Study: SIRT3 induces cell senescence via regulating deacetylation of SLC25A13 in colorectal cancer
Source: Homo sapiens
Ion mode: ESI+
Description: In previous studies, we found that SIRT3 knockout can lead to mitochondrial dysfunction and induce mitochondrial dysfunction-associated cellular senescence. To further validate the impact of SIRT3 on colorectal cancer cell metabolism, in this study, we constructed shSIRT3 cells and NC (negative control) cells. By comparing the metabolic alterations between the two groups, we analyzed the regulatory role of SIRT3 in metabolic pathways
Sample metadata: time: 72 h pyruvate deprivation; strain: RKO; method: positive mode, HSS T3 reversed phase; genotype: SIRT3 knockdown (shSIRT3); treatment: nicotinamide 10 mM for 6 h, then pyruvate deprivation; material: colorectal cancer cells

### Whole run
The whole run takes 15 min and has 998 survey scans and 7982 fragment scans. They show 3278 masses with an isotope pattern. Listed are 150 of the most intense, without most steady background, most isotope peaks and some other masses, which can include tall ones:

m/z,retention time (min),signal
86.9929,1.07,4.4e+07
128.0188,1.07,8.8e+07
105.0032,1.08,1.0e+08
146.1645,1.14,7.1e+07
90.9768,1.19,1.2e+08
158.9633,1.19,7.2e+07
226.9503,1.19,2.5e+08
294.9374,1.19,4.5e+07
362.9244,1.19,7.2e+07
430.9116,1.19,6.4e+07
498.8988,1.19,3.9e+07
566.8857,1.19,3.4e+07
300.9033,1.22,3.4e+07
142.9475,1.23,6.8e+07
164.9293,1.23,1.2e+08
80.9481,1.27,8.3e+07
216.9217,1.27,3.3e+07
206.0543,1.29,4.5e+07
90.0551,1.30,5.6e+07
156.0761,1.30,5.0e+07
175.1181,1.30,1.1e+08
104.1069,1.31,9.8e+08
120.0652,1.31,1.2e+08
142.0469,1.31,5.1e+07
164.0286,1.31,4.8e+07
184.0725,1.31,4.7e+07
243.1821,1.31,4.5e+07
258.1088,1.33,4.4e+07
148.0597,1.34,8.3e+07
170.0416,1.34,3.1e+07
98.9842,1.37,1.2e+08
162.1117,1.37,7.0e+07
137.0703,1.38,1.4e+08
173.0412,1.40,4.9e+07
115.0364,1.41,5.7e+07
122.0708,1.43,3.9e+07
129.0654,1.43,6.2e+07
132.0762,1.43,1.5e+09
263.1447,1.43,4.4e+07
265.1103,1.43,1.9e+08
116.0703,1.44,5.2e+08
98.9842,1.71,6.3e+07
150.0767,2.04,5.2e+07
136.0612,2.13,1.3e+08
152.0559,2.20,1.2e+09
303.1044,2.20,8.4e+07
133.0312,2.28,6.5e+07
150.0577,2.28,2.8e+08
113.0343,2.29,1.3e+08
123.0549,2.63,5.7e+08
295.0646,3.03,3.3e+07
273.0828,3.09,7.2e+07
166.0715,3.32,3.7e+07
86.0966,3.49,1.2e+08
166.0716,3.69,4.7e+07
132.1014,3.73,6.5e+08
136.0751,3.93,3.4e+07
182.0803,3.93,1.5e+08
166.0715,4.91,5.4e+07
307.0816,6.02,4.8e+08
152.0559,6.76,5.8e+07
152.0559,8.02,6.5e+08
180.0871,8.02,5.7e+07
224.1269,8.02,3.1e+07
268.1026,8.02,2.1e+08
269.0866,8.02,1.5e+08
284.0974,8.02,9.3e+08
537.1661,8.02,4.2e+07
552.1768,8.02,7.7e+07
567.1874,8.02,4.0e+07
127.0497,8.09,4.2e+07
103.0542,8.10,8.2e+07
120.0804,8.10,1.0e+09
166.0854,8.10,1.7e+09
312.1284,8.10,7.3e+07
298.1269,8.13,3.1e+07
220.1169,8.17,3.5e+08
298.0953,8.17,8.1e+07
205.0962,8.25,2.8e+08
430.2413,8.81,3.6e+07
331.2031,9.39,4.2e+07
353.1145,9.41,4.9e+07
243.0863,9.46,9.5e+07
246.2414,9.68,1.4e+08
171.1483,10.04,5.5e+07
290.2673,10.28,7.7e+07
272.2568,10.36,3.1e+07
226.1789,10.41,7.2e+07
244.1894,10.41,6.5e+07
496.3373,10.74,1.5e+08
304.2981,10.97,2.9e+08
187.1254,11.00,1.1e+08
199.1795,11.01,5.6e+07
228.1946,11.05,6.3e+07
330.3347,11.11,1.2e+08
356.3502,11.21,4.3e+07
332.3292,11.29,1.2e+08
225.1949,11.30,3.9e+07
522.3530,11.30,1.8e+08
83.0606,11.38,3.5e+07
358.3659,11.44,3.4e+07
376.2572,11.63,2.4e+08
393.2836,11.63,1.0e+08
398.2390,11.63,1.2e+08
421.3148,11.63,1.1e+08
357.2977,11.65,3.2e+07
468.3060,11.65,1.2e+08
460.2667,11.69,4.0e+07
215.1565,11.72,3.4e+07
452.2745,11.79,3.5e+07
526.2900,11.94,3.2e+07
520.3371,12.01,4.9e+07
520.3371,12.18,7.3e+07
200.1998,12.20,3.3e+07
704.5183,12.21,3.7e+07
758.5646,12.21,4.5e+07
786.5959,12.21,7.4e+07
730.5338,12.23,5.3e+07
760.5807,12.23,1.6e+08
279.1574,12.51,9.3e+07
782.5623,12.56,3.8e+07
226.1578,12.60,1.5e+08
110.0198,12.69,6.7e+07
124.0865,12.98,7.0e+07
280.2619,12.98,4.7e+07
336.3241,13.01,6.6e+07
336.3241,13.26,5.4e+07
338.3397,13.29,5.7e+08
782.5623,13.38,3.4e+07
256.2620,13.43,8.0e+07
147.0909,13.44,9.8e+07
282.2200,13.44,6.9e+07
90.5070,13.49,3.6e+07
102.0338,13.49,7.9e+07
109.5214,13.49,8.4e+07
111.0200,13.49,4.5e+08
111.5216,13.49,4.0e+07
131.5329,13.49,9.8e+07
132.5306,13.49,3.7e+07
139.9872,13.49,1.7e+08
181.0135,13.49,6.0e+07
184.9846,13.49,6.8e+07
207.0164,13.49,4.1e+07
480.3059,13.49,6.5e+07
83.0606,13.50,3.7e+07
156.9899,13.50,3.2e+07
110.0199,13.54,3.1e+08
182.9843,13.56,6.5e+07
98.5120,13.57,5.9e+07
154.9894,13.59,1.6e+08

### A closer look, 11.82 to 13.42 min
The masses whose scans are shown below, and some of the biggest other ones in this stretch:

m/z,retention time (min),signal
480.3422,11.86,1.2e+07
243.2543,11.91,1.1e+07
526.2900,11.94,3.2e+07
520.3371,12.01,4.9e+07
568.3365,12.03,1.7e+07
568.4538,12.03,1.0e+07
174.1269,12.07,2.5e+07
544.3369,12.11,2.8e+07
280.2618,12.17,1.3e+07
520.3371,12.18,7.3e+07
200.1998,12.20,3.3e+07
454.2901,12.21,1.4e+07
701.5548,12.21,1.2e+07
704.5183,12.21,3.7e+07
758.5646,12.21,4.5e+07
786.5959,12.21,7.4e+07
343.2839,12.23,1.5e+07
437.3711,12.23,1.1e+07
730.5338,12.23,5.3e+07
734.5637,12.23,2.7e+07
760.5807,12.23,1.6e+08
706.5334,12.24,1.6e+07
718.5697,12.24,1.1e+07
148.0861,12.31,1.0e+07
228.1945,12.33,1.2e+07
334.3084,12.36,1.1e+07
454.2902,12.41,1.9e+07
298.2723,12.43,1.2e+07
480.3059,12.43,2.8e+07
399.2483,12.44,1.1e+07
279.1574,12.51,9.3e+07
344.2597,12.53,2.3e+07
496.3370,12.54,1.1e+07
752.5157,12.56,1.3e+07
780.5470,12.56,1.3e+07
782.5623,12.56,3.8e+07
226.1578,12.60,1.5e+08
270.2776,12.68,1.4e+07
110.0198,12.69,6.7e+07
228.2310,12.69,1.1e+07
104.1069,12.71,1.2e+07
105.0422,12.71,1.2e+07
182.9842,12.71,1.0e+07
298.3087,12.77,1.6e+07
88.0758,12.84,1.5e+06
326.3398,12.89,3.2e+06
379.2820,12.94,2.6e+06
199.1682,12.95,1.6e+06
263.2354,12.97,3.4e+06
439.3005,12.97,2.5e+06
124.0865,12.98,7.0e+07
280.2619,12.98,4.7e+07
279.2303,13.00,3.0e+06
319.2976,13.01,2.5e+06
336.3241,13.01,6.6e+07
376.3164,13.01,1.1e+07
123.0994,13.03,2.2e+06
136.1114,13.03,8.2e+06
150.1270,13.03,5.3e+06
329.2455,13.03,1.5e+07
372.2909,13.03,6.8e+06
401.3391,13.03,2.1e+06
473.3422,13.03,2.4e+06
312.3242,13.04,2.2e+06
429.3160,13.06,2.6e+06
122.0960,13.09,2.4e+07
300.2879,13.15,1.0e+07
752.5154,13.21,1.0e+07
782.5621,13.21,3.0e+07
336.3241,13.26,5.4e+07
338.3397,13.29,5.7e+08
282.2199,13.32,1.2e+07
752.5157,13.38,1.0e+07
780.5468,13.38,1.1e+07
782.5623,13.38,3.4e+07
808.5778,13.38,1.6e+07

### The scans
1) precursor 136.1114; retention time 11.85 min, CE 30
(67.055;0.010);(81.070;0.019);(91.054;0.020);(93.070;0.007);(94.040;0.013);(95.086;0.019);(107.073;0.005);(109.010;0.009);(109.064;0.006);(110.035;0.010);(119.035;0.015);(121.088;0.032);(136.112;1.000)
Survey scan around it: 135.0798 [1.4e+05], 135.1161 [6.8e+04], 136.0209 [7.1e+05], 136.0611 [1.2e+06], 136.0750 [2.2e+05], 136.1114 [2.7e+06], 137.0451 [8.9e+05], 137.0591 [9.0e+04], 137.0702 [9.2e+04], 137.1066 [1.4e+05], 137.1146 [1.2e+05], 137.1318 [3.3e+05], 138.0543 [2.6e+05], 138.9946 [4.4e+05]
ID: Ion formula C9H14N+; adduct and structure open. Estimated probability 1.00.
Peak formulas, by exact mass:
  m/z 67.055 C5H7+ (loss of C4H7N)
  m/z 81.070 C6H9+ (loss of C3H5N)
  m/z 91.054 C7H7+ (loss of C2H7N)
  m/z 93.070 C7H9+ (loss of C2H5N)
  m/z 95.086 C7H11+ (loss of C2H3N)
  m/z 107.073 C7H9N+•
  m/z 121.088 C8H11N+•
  m/z 136.112 precursor

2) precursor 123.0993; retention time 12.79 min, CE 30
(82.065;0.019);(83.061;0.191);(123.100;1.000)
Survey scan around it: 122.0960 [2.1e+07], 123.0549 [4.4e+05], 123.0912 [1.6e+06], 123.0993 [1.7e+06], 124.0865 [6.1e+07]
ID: Tentative composition C8H12N+. What was isolated is the M+1 isotope of that ion. The spectrum may be mixed.

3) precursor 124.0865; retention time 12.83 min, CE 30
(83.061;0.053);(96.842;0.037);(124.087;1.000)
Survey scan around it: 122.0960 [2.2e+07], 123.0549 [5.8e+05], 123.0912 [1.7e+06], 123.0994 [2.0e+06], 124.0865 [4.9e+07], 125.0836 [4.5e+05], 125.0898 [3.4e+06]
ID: Ion formula C6H10N3+; adduct and structure open. A better scan would help confirm this. Estimated probability 0.96.
Peak formulas, by exact mass:
  m/z 83.061 C4H7N2+ (loss of C2H3N)
  m/z 124.087 precursor

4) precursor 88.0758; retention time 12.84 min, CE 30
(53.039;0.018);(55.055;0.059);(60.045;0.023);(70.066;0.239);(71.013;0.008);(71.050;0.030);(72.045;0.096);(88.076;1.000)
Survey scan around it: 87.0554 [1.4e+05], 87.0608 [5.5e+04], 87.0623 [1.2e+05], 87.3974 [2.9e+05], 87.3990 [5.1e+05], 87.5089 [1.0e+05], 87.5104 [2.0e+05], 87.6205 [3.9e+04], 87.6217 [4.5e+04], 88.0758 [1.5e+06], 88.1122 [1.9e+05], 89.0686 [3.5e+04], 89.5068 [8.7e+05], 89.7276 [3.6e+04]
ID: C4H10NO+; most likely C4H9NO as [M+H]+. No structure assigned. Estimated probability 0.80.
Peak formulas, by exact mass:
  m/z 53.039 C4H5+ (loss of H2O + NH3)
  m/z 60.045 C2H6NO+ (loss of C2H4)
  m/z 70.066 C4H8N+ (loss of H2O)
  m/z 71.050 C4H7O+ (loss of NH3)
  m/z 72.045 C3H6NO+ (loss of CH4)
  m/z 88.076 precursor

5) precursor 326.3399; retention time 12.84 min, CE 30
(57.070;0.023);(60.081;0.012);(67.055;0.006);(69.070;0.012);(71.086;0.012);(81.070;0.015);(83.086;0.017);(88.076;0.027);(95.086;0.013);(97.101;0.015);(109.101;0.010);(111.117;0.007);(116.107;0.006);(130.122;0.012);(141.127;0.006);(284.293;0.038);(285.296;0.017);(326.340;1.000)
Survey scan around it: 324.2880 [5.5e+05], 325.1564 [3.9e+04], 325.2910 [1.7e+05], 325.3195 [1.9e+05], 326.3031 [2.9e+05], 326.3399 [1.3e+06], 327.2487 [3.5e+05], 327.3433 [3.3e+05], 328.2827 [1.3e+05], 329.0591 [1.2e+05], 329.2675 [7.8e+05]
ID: C21H44NO+; most likely C21H43NO as [M+H]+. No structure assigned. Estimated probability 0.93. Likely class: Fatty Acyls.
Peak formulas, by exact mass:
  m/z 57.070 C4H9+
  m/z 60.081 C3H10N+
  m/z 67.055 C5H7+
  m/z 69.070 C5H9+
  m/z 71.086 C5H11+
  m/z 81.070 C6H9+
  m/z 83.086 C6H11+
  m/z 88.076 C4H10NO+
  m/z 95.086 C7H11+
  m/z 97.101 C7H13+
  m/z 109.101 C8H13+
  m/z 111.117 C8H15+
  m/z 116.107 C6H14NO+
  m/z 130.122 C7H16NO+
  m/z 141.127 C9H17O+
  m/z 326.340 precursor

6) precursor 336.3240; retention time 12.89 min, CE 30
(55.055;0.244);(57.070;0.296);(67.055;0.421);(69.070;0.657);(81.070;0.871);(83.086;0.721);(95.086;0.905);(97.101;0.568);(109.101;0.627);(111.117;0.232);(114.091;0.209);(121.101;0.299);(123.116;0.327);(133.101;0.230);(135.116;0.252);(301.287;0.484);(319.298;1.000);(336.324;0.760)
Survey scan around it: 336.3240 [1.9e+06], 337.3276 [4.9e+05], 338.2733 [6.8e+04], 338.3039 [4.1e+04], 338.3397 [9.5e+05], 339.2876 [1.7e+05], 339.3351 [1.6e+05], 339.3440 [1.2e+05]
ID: Ion formula C22H42NO+; adduct and structure open. Estimated probability 0.99.
Peak formulas, by exact mass:
  m/z 55.055 C4H7+
  m/z 57.070 C4H9+
  m/z 67.055 C5H7+
  m/z 69.070 C5H9+
  m/z 81.070 C6H9+
  m/z 83.086 C6H11+
  m/z 95.086 C7H11+
  m/z 97.101 C7H13+
  m/z 109.101 C8H13+
  m/z 111.117 C8H15+
  m/z 114.091 C6H12NO+
  m/z 121.101 C9H13+
  m/z 123.116 C9H15+
  m/z 133.101 C10H13+
  m/z 135.116 C10H15+
  m/z 336.324 precursor

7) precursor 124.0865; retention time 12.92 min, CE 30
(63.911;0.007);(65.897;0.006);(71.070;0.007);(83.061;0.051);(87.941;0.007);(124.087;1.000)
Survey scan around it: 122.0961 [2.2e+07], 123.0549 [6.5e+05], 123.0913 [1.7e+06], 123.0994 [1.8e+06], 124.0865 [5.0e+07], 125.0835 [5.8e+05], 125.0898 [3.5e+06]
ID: Ion formula C6H10N3+; adduct and structure open. Estimated probability 0.95.
Peak formulas, by exact mass:
  m/z 83.061 C4H7N2+ (loss of C2H3N)
  m/z 124.087 precursor

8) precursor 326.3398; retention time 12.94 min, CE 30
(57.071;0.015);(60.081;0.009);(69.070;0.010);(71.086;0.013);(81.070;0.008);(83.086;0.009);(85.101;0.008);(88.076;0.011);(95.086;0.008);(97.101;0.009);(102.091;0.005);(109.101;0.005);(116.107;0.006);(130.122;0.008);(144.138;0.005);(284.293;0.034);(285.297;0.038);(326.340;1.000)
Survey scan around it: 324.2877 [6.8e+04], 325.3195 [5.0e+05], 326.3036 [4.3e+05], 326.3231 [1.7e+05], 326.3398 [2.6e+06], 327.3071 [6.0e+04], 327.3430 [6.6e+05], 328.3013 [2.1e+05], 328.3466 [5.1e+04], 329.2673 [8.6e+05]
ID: Tentative composition C21H44NO+. Estimated probability 0.86.
Peak formulas, by exact mass:
  m/z 57.071 C4H9+
  m/z 60.081 C3H10N+
  m/z 69.070 C5H9+
  m/z 71.086 C5H11+
  m/z 81.070 C6H9+
  m/z 83.086 C6H11+
  m/z 85.101 C6H13+
  m/z 88.076 C4H10NO+
  m/z 95.086 C7H11+
  m/z 97.101 C7H13+
  m/z 102.091 C5H12NO+
  m/z 109.101 C8H13+
  m/z 116.107 C6H14NO+
  m/z 130.122 C7H16NO+
  m/z 144.138 C8H18NO+
  m/z 284.293 C18H38NO+ (loss of C3H6)
  m/z 326.340 precursor

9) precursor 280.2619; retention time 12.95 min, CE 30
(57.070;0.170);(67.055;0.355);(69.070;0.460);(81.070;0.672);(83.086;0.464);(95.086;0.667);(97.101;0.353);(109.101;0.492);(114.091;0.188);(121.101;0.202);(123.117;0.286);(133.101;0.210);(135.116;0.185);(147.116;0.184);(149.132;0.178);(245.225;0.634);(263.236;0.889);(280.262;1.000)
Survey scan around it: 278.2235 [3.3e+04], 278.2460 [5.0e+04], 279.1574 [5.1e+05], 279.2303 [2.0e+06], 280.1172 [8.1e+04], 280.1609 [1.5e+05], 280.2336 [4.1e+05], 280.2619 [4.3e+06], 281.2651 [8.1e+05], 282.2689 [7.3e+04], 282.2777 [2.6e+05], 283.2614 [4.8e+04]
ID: Ion formula C18H34NO+; adduct and structure open. Estimated probability 1.00. Likely class: Fatty Acyls.
Peak formulas, by exact mass:
  m/z 57.070 C4H9+
  m/z 67.055 C5H7+
  m/z 69.070 C5H9+
  m/z 81.070 C6H9+
  m/z 83.086 C6H11+
  m/z 95.086 C7H11+
  m/z 97.101 C7H13+
  m/z 109.101 C8H13+
  m/z 114.091 C6H12NO+
  m/z 121.101 C9H13+
  m/z 123.117 C9H15+
  m/z 133.101 C10H13+
  m/z 135.116 C10H15+
  m/z 147.116 C11H15+
  m/z 149.132 C11H17+
  m/z 245.225 C18H29+ (loss of H2O + NH3)
  m/z 263.236 C18H31O+ (loss of NH3)
  m/z 280.262 precursor

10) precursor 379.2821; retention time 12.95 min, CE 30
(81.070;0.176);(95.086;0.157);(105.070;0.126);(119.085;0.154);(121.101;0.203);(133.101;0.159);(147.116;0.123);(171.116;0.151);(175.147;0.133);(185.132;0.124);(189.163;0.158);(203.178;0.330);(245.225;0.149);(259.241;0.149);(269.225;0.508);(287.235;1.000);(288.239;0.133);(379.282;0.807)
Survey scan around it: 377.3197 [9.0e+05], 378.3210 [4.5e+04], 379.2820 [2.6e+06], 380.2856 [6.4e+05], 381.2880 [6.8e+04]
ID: Ion formula C23H39O4+; adduct and structure open. Estimated probability 1.00. Likely class: Glycerolipids.
Peak formulas, by exact mass:
  m/z 81.070 C6H9+
  m/z 95.086 C7H11+
  m/z 105.070 C8H9+
  m/z 119.085 C9H11+
  m/z 121.101 C9H13+
  m/z 133.101 C10H13+
  m/z 147.116 C11H15+
  m/z 171.116 C13H15+
  m/z 175.147 C13H19+
  m/z 185.132 C14H17+
  m/z 189.163 C14H21+
  m/z 203.178 C15H23+
  m/z 259.241 C19H31+
  m/z 269.225 C20H29+
  m/z 287.235 C20H31O+ (loss of C3H8O3)
  m/z 379.282 precursor

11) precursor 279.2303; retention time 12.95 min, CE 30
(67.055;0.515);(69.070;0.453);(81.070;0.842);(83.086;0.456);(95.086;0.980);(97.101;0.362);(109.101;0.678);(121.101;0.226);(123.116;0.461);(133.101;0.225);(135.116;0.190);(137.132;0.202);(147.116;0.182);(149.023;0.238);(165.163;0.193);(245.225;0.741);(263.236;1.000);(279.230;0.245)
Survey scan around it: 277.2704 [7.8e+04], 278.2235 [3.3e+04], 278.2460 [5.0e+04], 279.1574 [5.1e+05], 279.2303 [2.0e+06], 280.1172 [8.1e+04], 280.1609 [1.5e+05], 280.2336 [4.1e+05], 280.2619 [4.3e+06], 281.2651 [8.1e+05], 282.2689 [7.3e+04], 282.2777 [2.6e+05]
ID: Ion formula C18H31O2+; adduct and structure open. Estimated probability 1.00.
Peak formulas, by exact mass:
  m/z 67.055 C5H7+
  m/z 69.070 C5H9+
  m/z 81.070 C6H9+
  m/z 83.086 C6H11+
  m/z 95.086 C7H11+
  m/z 97.101 C7H13+
  m/z 109.101 C8H13+
  m/z 121.101 C9H13+
  m/z 123.116 C9H15+
  m/z 133.101 C10H13+
  m/z 135.116 C10H15+
  m/z 137.132 C10H17+
  m/z 147.116 C11H15+
  m/z 165.163 C12H21+
  m/z 279.230 precursor

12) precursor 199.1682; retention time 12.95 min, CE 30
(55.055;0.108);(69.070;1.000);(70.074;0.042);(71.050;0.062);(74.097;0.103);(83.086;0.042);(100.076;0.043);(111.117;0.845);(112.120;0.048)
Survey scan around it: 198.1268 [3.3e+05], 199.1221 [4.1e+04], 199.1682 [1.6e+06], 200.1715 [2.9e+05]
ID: Ion formula C12H23O2+; adduct and structure open. Estimated probability 1.00.
Peak formulas, by exact mass:
  m/z 55.055 C4H7+
  m/z 69.070 C5H9+
  m/z 71.050 C4H7O+
  m/z 83.086 C6H11+
  m/z 111.117 C8H15+ (loss of C4H8O2)
Ranked candidates for C12H24O3 [M+H-H2O]+:
  CC(C)C(=O)OCC(C)(C)C(O)C(C)C (0.16)
  not listed (0.84)

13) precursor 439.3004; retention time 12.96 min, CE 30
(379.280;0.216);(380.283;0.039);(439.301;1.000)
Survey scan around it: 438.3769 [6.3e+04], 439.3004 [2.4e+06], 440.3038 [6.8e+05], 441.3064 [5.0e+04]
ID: Tentative composition C23H44NaO6+. A better scan would help confirm this. Estimated probability 0.87.
Peak formulas, by exact mass:
  m/z 379.280 C21H40NaO4+ (loss of C2H4O2)
  m/z 439.301 precursor
Ranked candidates for C23H44O6 [M+Na]+:
  2-O-[(3r)-3-(acetyloxy)octadecanoyl]-glycerol, CCCCCCCCCCCCCCCC(CC(=O)OC(CO)CO)OC(C)=O (0.27)
  not listed (0.73)

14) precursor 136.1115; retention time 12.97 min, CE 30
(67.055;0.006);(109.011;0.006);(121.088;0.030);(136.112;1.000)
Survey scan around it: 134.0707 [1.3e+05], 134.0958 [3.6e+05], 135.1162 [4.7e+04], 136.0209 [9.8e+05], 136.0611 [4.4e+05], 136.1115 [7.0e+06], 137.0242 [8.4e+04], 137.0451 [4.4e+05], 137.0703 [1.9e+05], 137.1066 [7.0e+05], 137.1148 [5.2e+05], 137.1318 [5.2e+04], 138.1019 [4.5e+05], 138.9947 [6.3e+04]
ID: Ion formula C9H14N+; adduct and structure open. Estimated probability 1.00.
Peak formulas, by exact mass:
  m/z 67.055 C5H7+ (loss of C4H7N)
  m/z 121.088 C8H11N+•
  m/z 136.112 precursor

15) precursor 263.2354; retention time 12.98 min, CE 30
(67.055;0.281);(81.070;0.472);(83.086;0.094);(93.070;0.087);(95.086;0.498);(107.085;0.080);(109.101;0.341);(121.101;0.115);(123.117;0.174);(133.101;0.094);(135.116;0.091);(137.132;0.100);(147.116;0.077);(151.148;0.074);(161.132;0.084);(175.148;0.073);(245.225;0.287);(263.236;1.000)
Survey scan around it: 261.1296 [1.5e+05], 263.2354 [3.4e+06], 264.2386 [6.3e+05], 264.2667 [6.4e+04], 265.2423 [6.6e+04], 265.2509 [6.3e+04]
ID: Appears at about the same time as scan 9, whose fragments include this mass, so it may be a piece formed before the scan. Without that clue: Ion formula C18H31O+; adduct and structure open. Estimated probability 1.00. Likely class: Fatty Acyls.
Peak formulas, by exact mass:
  m/z 67.055 C5H7+
  m/z 81.070 C6H9+
  m/z 83.086 C6H11+
  m/z 93.070 C7H9+
  m/z 95.086 C7H11+
  m/z 107.085 C8H11+
  m/z 109.101 C8H13+
  m/z 121.101 C9H13+
  m/z 123.117 C9H15+
  m/z 133.101 C10H13+
  m/z 135.116 C10H15+
  m/z 137.132 C10H17+
  m/z 147.116 C11H15+
  m/z 151.148 C11H19+
  m/z 161.132 C12H17+
  m/z 175.148 C13H19+ (loss of C5H12O)
  m/z 245.225 C18H29+ (loss of H2O)
  m/z 263.236 precursor

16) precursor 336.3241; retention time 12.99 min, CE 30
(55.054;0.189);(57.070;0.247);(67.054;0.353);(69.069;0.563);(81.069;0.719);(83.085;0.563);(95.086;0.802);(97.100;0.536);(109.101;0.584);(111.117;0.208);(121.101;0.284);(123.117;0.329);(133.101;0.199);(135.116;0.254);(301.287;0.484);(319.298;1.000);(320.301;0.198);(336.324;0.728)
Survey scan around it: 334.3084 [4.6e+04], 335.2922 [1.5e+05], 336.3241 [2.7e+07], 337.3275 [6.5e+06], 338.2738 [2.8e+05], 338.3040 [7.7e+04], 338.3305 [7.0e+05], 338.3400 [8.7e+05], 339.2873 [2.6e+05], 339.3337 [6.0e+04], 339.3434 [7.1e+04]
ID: C22H42NO+; most likely C22H41NO as [M+H]+. No structure assigned. Estimated probability 0.93.
Peak formulas, by exact mass:
  m/z 55.054 C4H7+
  m/z 57.070 C4H9+
  m/z 67.054 C5H7+
  m/z 69.069 C5H9+
  m/z 81.069 C6H9+
  m/z 83.085 C6H11+
  m/z 95.086 C7H11+
  m/z 97.100 C7H13+
  m/z 109.101 C8H13+
  m/z 111.117 C8H15+
  m/z 121.101 C9H13+
  m/z 123.117 C9H15+
  m/z 133.101 C10H13+
  m/z 135.116 C10H15+
  m/z 319.298 C22H39O+ (loss of NH3)
  m/z 336.324 precursor

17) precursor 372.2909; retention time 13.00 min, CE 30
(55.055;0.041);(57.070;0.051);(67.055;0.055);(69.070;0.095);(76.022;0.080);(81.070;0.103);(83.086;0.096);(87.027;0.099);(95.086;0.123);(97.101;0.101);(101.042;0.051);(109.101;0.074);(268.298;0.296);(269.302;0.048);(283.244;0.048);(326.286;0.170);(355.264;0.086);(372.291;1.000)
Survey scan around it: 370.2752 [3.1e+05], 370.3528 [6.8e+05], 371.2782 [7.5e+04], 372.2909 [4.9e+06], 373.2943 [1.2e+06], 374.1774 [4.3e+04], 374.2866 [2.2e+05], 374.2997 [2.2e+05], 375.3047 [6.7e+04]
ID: C21H42NO2S+; most likely C21H41NO2S as [M+H]+. No structure assigned. Estimated probability 0.92.
Peak formulas, by exact mass:
  m/z 55.055 C4H7+
  m/z 57.070 C4H9+
  m/z 67.055 C5H7+
  m/z 69.070 C5H9+
  m/z 76.022 C2H6NS+
  m/z 81.070 C6H9+
  m/z 83.086 C6H11+
  m/z 87.027 C4H7S+
  m/z 95.086 C7H11+
  m/z 97.101 C7H13+
  m/z 101.042 C5H9S+
  m/z 109.101 C8H13+
  m/z 268.298 C18H38N+
  m/z 283.244 C18H35S+ (loss of C3H7NO2)
  m/z 326.286 C20H40NS+ (loss of CH2O2)
  m/z 372.291 precursor
Ranked candidates for C21H41NO2S [M+H]+:
  CCCCCCCCCCCCCCCCCC1NC(C(=O)O)CS1 (in silico) (0.20)
  not listed (0.80)

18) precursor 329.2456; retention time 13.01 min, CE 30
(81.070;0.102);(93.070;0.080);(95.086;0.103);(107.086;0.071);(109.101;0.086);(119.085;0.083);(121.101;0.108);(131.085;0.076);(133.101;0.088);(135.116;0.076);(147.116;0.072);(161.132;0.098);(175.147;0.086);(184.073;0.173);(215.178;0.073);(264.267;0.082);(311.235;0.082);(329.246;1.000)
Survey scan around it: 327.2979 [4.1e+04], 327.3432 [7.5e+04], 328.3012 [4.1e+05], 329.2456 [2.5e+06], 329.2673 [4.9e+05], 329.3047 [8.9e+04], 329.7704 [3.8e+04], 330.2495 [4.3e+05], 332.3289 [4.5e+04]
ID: Formula C22H32O2 ([M+H]+), rings plus double bonds: 7. No structure assigned.
Peak formulas, by exact mass:
  m/z 81.070 C6H9+
  m/z 93.070 C7H9+
  m/z 95.086 C7H11+
  m/z 107.086 C8H11+
  m/z 109.101 C8H13+
  m/z 119.085 C9H11+
  m/z 121.101 C9H13+
  m/z 131.085 C10H11+
  m/z 133.101 C10H13+
  m/z 135.116 C10H15+
  m/z 147.116 C11H15+
  m/z 161.132 C12H17+
  m/z 175.147 C13H19+
  m/z 215.178 C16H23+
  m/z 329.246 precursor

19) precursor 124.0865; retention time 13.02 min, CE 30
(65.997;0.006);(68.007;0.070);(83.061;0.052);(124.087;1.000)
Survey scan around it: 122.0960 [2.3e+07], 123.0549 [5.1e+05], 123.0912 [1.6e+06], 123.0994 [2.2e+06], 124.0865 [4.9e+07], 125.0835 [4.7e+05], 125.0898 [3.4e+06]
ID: Ion formula C6H10N3+; adduct and structure open. A better scan would help confirm this.

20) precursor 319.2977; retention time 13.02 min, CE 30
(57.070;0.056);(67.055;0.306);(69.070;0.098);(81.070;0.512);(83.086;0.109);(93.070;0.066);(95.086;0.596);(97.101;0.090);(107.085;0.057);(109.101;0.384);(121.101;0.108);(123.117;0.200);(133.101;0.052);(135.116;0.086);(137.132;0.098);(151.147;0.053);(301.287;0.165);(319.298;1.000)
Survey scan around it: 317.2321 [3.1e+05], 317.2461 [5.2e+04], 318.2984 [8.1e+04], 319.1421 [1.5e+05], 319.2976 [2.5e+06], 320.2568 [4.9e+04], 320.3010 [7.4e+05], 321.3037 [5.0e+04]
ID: Appears at about the same time as scan 16, and the two masses fit one molecule, C22H41NO, as [M+H]+ there and [M+H-NH3]+ here. The ion is then C22H39O+.
Peak formulas, by exact mass:
  m/z 57.070 C4H9+
  m/z 67.055 C5H7+
  m/z 69.070 C5H9+
  m/z 81.070 C6H9+
  m/z 83.086 C6H11+
  m/z 93.070 C7H9+
  m/z 95.086 C7H11+
  m/z 97.101 C7H13+
  m/z 107.085 C8H11+
  m/z 109.101 C8H13+
  m/z 121.101 C9H13+
  m/z 123.117 C9H15+
  m/z 133.101 C10H13+
  m/z 135.116 C10H15+
  m/z 137.132 C10H17+
  m/z 151.147 C11H19+
  m/z 301.287 C22H37+ (loss of H2O)
  m/z 319.298 precursor

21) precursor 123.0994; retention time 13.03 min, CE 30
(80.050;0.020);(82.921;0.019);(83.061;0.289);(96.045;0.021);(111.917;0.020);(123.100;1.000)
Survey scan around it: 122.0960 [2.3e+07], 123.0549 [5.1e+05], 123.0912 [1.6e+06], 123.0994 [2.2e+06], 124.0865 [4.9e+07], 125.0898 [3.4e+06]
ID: Tentative composition C8H12N+. What was isolated is the M+1 isotope of that ion. The spectrum may be mixed.

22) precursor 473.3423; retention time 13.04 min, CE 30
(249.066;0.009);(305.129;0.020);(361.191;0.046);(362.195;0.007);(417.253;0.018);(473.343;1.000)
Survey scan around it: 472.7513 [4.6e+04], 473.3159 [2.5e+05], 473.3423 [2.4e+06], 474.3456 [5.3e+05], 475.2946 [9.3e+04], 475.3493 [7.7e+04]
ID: Tentative composition C24H50NaO7+. This ion alone may not settle the call.

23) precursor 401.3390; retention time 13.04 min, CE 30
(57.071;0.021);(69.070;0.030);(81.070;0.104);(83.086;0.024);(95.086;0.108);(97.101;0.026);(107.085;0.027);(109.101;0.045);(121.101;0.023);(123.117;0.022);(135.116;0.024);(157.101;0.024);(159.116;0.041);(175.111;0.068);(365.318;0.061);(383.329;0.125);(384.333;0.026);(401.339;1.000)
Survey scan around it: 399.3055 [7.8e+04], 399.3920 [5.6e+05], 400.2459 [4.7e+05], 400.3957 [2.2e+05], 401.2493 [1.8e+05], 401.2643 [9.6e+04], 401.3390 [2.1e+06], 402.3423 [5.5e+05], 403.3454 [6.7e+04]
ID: C27H44O2, seen as [M+H]+. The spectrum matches 7-Oxocholesterol, CC(C)CCCC(C)C1CCC2C3C(=O)C=C4CC(O)CCC4(C)C3CCC12C (MSI level 2). Belongs to Steroids and steroid derivatives.
Peak formulas, by exact mass:
  m/z 57.071 C4H9+
  m/z 69.070 C5H9+
  m/z 81.070 C6H9+
  m/z 83.086 C6H11+
  m/z 95.086 C7H11+
  m/z 107.085 C8H11+
  m/z 109.101 C8H13+
  m/z 121.101 C9H13+
  m/z 123.117 C9H15+
  m/z 135.116 C10H15+
  m/z 157.101 C12H13+
  m/z 159.116 C12H15+
  m/z 175.111 C12H15O+
  m/z 365.318 C27H41+ (loss of 2 H2O)
  m/z 383.329 C27H43O+ (loss of H2O)
  m/z 401.339 precursor

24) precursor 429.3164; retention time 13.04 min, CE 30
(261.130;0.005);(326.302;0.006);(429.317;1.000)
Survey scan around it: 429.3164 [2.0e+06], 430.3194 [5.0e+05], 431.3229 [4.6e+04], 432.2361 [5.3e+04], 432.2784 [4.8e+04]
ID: Ion formula C22H46NaO6+; adduct and structure open. This ion alone may not settle the call.

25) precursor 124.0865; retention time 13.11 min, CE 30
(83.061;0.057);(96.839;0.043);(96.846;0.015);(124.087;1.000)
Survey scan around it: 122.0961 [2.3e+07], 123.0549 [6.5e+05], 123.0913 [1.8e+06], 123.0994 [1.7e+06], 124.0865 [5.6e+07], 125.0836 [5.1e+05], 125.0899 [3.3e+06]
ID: Ion formula C6H10N3+; adduct and structure open. A better scan would help confirm this.

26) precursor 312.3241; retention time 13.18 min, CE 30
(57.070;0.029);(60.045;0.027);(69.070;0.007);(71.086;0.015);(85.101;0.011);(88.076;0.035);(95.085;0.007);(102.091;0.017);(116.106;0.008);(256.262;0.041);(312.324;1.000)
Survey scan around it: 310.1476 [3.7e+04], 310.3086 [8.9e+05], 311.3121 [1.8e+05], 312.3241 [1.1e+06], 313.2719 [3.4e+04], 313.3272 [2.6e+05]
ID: Ion formula C20H42NO+; adduct and structure open. Estimated probability 1.00. Likely class: Fatty Acyls.
Peak formulas, by exact mass:
  m/z 57.070 C4H9+
  m/z 60.045 C2H6NO+
  m/z 69.070 C5H9+
  m/z 71.086 C5H11+
  m/z 85.101 C6H13+
  m/z 88.076 C4H10NO+
  m/z 95.085 C7H11+
  m/z 102.091 C5H12NO+
  m/z 116.106 C6H14NO+
  m/z 312.324 precursor

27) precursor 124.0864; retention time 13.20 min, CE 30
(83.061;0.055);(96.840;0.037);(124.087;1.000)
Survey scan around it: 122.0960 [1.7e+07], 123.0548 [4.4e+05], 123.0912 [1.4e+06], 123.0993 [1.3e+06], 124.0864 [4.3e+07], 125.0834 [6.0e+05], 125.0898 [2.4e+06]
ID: Ion formula C6H10N3+; adduct and structure open. A better scan would help confirm this. Estimated probability 0.94.
Peak formulas, by exact mass:
  m/z 83.061 C4H7N2+ (loss of C2H3N)
  m/z 124.087 precursor

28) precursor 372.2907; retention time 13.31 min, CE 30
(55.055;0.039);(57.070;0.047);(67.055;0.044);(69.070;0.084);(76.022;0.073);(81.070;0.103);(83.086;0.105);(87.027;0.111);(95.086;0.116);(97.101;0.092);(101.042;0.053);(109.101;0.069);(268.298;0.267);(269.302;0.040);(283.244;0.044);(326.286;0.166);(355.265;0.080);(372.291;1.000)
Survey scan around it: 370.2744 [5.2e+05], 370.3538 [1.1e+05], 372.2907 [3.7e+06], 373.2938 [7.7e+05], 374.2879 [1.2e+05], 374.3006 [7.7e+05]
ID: C21H42NO2S+; most likely C21H41NO2S as [M+H]+. No structure assigned. Estimated probability 0.92. Likely class: Carboxylic acids and derivatives.
Peak formulas, by exact mass:
  m/z 55.055 C4H7+
  m/z 57.070 C4H9+
  m/z 67.055 C5H7+
  m/z 69.070 C5H9+
  m/z 76.022 C2H6NS+
  m/z 81.070 C6H9+
  m/z 83.086 C6H11+
  m/z 87.027 C4H7S+
  m/z 95.086 C7H11+
  m/z 97.101 C7H13+
  m/z 101.042 C5H9S+
  m/z 109.101 C8H13+
  m/z 268.298 C18H38N+
  m/z 283.244 C18H35S+ (loss of C3H7NO2)
  m/z 355.265 C21H39O2S+ (loss of NH3)
  m/z 372.291 precursor
Ranked candidates for C21H41NO2S [M+H]+:
  CCCCCCCCCCCCCCCCCC1NC(C(=O)O)CS1 (in silico) (0.20)
  not listed (0.80)

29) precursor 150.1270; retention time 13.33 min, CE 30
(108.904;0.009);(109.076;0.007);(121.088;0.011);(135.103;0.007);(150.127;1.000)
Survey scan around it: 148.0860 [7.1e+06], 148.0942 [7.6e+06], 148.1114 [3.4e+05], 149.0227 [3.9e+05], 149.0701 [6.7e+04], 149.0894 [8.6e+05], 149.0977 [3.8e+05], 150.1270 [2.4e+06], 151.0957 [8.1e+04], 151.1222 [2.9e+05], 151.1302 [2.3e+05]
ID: Ion formula C10H16N+; adduct and structure open. Estimated probability 0.99.
Peak formulas, by exact mass:
  m/z 121.088 C8H11N+•
  m/z 135.103 C9H13N+•
  m/z 150.127 precursor

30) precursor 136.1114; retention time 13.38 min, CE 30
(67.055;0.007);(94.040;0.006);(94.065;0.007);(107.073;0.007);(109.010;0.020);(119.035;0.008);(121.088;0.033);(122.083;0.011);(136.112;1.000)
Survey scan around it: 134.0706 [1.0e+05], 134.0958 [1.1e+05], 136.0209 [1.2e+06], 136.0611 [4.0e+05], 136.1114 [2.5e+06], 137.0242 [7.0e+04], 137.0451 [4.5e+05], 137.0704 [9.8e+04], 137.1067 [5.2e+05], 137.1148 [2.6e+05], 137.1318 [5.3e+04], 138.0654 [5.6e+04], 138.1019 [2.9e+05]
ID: Ion formula C9H14N+; adduct and structure open. Estimated probability 0.92.
Peak formulas, by exact mass:
  m/z 67.055 C5H7+ (loss of C4H7N)
  m/z 94.065 C6H8N+ (loss of C3H6)
  m/z 107.073 C7H9N+•
  m/z 121.088 C8H11N+•
  m/z 136.112 precursor

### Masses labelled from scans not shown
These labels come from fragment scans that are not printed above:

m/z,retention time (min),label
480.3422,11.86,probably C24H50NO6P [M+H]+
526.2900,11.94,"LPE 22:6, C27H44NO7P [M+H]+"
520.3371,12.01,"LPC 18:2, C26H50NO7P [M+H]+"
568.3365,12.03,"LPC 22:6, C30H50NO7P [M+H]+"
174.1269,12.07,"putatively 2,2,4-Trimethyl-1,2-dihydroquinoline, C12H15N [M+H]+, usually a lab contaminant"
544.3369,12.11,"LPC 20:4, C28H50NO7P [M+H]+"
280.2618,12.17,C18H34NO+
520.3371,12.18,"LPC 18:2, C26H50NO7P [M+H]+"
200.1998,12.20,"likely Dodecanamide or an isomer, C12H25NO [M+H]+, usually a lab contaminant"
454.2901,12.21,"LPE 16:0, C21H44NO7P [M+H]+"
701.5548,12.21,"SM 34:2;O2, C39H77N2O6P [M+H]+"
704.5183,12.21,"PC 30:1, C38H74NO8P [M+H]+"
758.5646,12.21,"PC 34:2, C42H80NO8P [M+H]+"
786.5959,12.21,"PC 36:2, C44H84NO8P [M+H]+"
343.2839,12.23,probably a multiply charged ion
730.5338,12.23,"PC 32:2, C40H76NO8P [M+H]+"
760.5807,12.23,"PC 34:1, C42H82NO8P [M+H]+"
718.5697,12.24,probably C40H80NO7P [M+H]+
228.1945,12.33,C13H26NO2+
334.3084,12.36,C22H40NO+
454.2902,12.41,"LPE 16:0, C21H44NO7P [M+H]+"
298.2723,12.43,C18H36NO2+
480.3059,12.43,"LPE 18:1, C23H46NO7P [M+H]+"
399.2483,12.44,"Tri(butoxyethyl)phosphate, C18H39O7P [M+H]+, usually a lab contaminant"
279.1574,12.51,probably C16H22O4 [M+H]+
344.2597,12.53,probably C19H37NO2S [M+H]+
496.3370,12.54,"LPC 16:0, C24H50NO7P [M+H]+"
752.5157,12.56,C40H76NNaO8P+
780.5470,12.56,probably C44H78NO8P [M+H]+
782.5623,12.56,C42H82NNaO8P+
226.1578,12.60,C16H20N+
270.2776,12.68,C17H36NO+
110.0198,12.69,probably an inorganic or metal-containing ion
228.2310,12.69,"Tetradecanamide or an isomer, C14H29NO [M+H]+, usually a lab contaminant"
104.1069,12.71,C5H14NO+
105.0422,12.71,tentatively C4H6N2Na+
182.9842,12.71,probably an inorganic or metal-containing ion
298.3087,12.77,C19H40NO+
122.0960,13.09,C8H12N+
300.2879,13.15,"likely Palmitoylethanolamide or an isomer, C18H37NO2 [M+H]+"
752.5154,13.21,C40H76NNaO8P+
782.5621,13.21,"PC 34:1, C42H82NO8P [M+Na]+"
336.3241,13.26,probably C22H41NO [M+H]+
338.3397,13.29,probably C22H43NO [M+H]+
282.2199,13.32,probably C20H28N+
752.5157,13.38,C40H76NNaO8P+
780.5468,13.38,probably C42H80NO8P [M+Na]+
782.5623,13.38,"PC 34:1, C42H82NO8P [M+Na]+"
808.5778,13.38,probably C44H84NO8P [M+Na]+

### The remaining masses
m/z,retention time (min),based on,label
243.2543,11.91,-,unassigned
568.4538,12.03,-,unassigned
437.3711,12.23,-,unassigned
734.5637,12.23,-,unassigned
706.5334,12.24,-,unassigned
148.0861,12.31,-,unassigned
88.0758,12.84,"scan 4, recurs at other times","probably C4H9NO [M+H]+ (perhaps background, or a peak's tail)"
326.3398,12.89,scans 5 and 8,probably C21H43NO [M+H]+
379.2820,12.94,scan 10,C23H39O4+
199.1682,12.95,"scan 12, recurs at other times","C12H23O2+ (perhaps background, or a peak's tail)"
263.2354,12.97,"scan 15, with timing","C18H31O+, probably an in-source fragment of the molecule that gives 280.2619 (C18H34NO+)"
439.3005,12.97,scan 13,tentatively C23H44NaO6+
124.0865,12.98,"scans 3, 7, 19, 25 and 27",probably C6H10N3+
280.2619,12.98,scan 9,C18H34NO+
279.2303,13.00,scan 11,C18H31O2+
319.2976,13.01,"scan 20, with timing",probably [M+H-NH3]+ of the molecule that gives 336.3241 (C22H41NO)
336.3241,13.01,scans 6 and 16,probably C22H41NO [M+H]+
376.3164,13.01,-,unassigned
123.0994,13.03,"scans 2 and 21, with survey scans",probably an isotope peak of 122.0960
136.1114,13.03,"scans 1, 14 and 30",C9H14N+
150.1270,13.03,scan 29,C10H16N+
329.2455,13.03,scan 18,probably C22H32O2 [M+H]+
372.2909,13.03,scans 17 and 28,probably C21H41NO2S [M+H]+
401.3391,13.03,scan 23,"putatively 7-Oxocholesterol, C27H44O2 [M+H]+"
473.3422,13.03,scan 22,tentatively C24H50NaO7+
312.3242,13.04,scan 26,C20H42NO+
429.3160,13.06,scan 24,probably C22H46NaO6+

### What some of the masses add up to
- At 13.01 min, 2 masses probably come from one molecule, C22H41NO: 336.3241 [M+H]+ and 319.2976 [M+H-NH3]+.